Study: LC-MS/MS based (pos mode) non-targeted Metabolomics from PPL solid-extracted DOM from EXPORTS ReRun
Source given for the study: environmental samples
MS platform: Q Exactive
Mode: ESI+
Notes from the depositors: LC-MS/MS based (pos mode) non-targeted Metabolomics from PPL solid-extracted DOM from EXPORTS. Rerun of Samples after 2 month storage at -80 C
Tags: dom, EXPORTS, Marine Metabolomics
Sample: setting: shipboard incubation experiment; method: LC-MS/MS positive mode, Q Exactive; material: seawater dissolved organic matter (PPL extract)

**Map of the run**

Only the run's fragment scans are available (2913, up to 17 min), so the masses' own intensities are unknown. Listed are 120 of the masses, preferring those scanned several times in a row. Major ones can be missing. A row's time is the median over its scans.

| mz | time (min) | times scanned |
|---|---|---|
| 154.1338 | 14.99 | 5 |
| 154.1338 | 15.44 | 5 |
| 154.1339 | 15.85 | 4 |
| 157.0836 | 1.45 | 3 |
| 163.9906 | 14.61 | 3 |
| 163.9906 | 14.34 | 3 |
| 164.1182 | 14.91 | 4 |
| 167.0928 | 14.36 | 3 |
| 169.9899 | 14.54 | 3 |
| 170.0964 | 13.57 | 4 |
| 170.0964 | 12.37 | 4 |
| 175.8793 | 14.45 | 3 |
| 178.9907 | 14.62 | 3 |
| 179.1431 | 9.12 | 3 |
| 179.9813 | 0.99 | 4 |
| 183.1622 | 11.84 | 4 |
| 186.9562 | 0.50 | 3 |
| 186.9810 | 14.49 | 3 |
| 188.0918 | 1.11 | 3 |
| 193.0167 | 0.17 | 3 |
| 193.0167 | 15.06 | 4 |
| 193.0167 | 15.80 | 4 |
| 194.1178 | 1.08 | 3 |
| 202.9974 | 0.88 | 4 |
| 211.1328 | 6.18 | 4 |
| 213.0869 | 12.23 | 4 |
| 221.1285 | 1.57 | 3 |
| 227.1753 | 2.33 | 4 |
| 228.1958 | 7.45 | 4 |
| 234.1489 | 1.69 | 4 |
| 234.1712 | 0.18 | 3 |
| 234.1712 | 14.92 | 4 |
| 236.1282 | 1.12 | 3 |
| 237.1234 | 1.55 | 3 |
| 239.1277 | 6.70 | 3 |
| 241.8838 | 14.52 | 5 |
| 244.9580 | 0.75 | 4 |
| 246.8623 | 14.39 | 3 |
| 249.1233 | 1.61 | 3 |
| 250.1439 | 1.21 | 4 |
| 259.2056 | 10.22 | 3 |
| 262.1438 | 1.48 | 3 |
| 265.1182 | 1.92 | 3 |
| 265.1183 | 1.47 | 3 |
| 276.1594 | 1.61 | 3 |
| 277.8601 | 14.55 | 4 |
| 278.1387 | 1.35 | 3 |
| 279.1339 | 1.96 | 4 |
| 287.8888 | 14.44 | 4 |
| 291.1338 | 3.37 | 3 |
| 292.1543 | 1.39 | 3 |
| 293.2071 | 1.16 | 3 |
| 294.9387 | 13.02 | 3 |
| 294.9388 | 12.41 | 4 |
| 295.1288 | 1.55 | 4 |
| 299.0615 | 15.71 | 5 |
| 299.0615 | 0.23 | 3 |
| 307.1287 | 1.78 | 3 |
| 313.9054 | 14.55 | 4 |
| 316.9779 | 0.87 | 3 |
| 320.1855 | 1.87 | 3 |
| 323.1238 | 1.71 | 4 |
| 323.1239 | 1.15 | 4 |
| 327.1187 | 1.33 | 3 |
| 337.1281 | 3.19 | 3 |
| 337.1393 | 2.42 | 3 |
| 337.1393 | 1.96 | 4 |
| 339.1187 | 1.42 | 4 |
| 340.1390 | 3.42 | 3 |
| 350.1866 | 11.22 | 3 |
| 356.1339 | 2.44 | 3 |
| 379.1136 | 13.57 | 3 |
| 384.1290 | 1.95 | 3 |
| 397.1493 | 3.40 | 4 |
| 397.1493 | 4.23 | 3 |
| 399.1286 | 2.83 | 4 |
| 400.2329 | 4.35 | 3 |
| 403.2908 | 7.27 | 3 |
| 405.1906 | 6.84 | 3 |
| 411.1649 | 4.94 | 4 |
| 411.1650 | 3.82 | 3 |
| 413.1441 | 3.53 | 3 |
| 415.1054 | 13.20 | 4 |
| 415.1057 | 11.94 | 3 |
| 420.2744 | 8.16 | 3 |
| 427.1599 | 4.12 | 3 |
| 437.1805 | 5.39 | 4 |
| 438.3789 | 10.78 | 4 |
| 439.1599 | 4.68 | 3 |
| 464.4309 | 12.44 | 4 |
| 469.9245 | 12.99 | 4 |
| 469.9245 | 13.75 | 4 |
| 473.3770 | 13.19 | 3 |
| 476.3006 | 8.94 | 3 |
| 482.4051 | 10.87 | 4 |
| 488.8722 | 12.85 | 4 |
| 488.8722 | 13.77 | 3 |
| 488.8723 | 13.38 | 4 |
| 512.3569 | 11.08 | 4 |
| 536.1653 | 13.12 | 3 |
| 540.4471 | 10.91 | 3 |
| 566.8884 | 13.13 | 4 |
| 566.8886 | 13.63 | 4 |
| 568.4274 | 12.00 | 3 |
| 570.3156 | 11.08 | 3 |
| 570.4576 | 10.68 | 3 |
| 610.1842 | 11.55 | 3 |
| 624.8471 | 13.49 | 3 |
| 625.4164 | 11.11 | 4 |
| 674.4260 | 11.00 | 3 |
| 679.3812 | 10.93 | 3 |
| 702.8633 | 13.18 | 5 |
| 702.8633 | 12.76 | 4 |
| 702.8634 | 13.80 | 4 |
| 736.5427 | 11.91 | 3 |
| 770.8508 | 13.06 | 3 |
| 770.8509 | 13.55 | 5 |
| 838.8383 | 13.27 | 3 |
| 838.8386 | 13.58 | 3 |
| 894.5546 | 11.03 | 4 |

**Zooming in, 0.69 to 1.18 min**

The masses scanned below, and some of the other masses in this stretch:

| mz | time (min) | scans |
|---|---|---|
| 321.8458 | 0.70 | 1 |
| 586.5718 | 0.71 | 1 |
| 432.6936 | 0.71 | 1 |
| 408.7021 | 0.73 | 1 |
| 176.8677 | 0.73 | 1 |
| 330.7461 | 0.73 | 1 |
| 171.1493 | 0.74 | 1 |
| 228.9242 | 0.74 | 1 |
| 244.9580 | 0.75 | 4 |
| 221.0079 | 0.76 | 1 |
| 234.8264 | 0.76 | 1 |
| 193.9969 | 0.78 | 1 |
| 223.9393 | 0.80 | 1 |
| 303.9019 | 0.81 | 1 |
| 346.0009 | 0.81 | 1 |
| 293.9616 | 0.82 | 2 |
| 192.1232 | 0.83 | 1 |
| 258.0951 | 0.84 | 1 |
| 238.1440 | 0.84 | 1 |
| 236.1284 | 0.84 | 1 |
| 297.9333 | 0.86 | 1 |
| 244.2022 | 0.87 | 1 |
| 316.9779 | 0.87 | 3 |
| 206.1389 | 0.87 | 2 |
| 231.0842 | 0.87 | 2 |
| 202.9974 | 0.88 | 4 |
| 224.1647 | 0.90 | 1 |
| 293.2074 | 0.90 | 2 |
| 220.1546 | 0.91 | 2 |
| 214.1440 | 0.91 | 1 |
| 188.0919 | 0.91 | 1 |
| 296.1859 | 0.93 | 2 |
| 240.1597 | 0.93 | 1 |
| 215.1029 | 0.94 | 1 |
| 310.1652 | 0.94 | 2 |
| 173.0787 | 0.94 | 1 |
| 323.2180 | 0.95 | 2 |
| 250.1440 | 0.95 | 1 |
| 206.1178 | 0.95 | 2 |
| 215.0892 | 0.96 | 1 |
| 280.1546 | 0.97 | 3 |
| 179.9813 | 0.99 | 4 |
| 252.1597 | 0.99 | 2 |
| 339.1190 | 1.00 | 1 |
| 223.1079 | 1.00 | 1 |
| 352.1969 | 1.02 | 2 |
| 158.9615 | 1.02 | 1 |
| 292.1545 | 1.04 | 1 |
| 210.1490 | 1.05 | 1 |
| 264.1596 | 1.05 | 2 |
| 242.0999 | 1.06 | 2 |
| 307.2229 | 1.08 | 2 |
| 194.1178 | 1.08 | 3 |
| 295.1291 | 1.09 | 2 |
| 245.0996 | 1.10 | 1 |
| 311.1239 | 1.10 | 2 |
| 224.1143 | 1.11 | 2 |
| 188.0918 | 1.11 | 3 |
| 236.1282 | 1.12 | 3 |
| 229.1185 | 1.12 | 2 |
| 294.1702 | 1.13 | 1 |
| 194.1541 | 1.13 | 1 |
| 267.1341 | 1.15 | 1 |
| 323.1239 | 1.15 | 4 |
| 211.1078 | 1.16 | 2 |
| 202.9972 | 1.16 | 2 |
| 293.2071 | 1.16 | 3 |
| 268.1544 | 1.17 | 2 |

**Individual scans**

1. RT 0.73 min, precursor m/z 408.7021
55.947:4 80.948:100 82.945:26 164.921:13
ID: Likely inorganic or metal-containing ion.

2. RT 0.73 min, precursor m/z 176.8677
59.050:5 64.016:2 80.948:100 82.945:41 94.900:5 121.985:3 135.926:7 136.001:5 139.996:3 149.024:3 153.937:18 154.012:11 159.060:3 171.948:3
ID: Likely inorganic or metal-containing ion.

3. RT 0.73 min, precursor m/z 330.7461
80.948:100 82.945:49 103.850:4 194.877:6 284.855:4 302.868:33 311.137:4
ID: Likely inorganic or metal-containing ion.

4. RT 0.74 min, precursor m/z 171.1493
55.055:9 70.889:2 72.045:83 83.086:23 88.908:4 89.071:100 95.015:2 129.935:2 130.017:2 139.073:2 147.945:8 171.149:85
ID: Fragment formulas: 89.071 C3H9N2O+, 83.086 C6H11+, 72.045 C3H6NO+. Likely formula C9H18N2O ([M+H]+, ion C9H19N2O+).
Possible structures for C9H18N2O [M+H]+ (probability):
- 3-Cyclohexyl-1,1-dimethylurea, CN(C)C(=O)NC1CCCCC1, p=14%
- none of these, p=86%

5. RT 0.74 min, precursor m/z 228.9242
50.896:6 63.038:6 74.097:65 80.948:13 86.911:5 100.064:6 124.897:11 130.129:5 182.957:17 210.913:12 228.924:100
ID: Likely inorganic or metal-containing ion. This scan alone may not settle the call.

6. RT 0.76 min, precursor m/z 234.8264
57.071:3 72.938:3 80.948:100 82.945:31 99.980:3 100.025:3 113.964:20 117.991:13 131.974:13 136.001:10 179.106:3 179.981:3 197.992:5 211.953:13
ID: Likely inorganic or metal-containing ion.

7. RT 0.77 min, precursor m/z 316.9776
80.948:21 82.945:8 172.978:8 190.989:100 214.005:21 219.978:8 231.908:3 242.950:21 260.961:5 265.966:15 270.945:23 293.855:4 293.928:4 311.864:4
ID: Likely inorganic or metal-containing ion.

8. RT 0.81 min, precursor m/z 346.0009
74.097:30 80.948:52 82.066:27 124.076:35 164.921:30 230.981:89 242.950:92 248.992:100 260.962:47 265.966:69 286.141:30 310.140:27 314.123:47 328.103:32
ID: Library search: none. Formula: undetermined. By mass alone: 124.076 C7H10NO+, 74.097 C4H12N+.

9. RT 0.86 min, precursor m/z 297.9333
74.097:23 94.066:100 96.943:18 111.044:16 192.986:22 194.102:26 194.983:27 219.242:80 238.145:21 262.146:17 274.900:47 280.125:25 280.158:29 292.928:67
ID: Likely inorganic or metal-containing ion. This scan alone may not settle the call.

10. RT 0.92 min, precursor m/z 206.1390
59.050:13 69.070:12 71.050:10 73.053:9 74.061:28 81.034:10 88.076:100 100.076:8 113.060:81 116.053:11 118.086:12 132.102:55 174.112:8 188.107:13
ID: Fragments: 113.060 C6H9O2+, 88.076 C4H10NO+. Ion formula C9H20NO4+; adduct and structure open.

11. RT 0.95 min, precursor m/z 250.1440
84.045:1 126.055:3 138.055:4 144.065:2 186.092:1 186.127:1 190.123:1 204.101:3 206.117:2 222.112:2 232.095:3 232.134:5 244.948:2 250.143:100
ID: Fragment formulas: 232.134 C14H18NO2+, 138.055 C7H8NO2+, 126.055 C6H8NO2+. Ion formula C14H20NO3+; adduct and structure open.

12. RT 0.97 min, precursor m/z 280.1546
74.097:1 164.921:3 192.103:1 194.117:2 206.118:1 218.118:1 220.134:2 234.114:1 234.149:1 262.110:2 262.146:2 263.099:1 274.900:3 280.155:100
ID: Ion formula C15H22NO4+; adduct and structure open. This scan alone may not settle the call.

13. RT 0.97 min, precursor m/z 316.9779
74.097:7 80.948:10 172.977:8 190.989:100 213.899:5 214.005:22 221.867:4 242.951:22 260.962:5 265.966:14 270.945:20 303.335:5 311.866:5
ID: Likely inorganic or metal-containing ion.

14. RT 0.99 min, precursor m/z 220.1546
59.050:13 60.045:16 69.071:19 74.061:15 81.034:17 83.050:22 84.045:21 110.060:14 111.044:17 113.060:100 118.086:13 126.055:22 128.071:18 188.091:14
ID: Ion formula probably C10H22NO4+. This scan alone may not settle the call.

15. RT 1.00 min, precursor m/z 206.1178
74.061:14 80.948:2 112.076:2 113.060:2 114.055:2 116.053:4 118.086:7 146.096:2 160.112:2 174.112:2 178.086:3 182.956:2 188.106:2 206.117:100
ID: Ion formula C12H16NO2+; adduct and structure open.

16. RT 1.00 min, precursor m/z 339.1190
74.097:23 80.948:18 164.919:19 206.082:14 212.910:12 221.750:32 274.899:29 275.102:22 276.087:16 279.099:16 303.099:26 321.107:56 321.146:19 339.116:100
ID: Ion formula probably C15H19N2O7+. This scan alone may not settle the call.

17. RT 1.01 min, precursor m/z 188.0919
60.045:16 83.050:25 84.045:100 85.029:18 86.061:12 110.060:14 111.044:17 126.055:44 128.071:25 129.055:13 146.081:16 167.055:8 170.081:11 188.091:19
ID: Ion formula C8H14NO4+; adduct and structure open.

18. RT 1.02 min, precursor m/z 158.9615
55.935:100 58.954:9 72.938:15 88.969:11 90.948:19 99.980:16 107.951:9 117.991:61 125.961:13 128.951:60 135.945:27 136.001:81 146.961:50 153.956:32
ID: Likely salt cluster ion.

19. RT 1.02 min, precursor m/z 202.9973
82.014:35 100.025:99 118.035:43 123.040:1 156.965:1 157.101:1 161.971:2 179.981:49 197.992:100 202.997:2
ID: Reads as magnesium adduct ion (MgC4H7N2O4S+).

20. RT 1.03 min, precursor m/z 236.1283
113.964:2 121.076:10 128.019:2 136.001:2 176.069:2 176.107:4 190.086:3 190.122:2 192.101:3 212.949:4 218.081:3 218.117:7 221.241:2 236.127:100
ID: Ion formula C13H18NO3+; adduct and structure open. This scan alone may not settle the call.

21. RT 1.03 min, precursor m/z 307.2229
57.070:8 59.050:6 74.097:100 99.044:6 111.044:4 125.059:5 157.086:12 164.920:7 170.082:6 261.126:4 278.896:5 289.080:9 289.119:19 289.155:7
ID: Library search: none. Formula: undetermined. By mass alone: 99.044 C5H7O2+, 74.097 C4H12N+, 57.070 C4H9+.

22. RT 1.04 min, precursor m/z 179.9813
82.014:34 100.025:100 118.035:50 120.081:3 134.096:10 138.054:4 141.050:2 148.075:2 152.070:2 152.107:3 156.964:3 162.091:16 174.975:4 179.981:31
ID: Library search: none. Formula: undetermined. Mass differences fit SO3 to 100.025.

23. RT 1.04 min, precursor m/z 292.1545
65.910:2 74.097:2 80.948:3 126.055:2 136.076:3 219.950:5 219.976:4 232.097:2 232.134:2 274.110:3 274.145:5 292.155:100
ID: Ion formula C16H22NO4+; adduct and structure open. This scan alone may not settle the call.

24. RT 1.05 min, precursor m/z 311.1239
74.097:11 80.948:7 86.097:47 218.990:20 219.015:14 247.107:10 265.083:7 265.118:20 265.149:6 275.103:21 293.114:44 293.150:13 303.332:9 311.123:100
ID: Ion formula C14H19N2O6+; adduct and structure open. This scan alone may not settle the call.

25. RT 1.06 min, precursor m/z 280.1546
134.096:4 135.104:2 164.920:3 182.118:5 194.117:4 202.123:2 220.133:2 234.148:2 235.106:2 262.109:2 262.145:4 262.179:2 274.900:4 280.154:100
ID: Ion formula C15H22NO4+; adduct and structure open.

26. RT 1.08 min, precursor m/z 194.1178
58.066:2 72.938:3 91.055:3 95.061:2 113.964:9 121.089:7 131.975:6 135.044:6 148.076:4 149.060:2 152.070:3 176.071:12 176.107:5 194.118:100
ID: Assigned ions: 176.107 C11H14NO+, 152.070 C8H10NO2+, 148.076 C9H10NO+, 135.044 C8H7O2+. Ion formula C11H16NO2+; adduct and structure open.

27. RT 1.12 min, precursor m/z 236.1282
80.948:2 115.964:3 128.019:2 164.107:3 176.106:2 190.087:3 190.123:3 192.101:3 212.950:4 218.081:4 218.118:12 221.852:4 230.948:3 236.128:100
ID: Peaks explained: 218.118 C13H16NO2+, 190.123 C12H16NO+, 190.087 C11H12NO2+, 164.107 C10H14NO+. Ion formula C13H18NO3+; adduct and structure open.

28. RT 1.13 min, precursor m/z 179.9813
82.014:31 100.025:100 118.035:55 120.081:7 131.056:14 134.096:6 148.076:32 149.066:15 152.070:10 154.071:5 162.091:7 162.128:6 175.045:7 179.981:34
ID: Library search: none. Formula: undetermined. Mass differences fit SO3 to 100.025.

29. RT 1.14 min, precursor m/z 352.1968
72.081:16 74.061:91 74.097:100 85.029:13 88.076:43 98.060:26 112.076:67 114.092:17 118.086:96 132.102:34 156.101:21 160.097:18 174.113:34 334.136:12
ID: Likely formula C15H29NO8 ([M+H]+, ion C15H30NO8+). This scan alone may not settle the call.

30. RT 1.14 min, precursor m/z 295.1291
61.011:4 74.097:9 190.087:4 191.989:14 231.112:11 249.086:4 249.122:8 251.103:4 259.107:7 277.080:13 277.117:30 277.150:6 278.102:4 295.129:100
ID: Ion formula C14H19N2O5+; adduct and structure open. This scan alone may not settle the call.

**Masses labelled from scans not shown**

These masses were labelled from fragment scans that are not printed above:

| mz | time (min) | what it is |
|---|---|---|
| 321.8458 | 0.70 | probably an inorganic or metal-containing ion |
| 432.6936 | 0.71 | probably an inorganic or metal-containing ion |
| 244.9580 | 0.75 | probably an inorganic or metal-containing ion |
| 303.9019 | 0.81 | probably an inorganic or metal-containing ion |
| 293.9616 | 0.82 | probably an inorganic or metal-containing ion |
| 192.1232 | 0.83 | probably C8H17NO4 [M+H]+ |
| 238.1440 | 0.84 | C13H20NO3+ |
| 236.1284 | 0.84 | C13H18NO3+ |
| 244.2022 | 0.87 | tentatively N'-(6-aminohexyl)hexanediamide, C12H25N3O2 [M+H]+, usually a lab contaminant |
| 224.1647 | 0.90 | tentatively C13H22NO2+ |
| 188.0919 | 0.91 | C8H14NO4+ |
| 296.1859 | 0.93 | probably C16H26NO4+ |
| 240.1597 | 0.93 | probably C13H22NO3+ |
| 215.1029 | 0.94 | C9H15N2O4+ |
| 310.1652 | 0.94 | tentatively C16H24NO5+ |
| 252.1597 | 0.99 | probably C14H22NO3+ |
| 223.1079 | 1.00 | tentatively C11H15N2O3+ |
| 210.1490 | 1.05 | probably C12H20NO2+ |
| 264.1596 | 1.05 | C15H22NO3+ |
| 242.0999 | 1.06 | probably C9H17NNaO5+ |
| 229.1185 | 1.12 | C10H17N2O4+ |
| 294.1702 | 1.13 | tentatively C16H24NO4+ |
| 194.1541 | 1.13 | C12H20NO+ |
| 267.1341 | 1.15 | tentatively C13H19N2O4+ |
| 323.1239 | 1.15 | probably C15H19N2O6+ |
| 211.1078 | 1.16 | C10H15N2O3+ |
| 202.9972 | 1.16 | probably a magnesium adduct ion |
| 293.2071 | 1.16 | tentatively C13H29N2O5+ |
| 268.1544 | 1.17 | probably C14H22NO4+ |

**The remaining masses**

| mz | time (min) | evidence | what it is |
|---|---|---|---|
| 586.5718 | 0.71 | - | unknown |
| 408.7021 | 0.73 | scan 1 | probably an inorganic or metal-containing ion |
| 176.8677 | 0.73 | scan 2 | probably an inorganic or metal-containing ion |
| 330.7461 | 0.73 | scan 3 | probably an inorganic or metal-containing ion |
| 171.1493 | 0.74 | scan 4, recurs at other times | probably C9H18N2O [M+H]+ (perhaps background, or a peak's tail) |
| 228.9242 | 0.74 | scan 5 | probably an inorganic or metal-containing ion |
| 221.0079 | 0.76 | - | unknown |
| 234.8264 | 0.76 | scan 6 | probably an inorganic or metal-containing ion |
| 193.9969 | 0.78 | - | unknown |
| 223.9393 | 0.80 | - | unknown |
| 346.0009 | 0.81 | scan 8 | unknown |
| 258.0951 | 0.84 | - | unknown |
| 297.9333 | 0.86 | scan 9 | probably an inorganic or metal-containing ion |
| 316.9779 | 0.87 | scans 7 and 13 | probably an inorganic or metal-containing ion |
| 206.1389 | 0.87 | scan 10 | C9H20NO4+ |
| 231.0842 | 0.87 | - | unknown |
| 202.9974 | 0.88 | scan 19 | probably a magnesium adduct ion |
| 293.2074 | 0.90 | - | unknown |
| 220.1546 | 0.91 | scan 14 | tentatively C10H22NO4+ |
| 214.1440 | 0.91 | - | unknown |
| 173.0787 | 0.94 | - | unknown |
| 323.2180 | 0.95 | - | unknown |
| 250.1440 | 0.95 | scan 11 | C14H20NO3+ |
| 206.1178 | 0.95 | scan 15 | C12H16NO2+ |
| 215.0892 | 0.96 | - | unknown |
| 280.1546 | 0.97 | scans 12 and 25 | probably C15H22NO4+ |
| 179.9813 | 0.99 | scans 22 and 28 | unknown |
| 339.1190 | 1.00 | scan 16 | tentatively C15H19N2O7+ |
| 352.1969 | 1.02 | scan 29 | probably C15H29NO8 [M+H]+ |
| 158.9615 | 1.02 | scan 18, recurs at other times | probably a salt cluster ion (perhaps background, or a peak's tail) |
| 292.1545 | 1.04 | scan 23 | probably C16H22NO4+ |
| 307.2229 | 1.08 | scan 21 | unknown |
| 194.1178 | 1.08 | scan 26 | probably C11H16NO2+ |
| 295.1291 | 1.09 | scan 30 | probably C14H19N2O5+ |
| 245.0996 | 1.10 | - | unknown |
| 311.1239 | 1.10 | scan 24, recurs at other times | probably C14H19N2O6+ (perhaps background, or a peak's tail) |
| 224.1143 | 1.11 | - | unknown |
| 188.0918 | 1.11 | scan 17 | C8H14NO4+ |
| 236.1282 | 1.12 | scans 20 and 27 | probably C13H18NO3+ |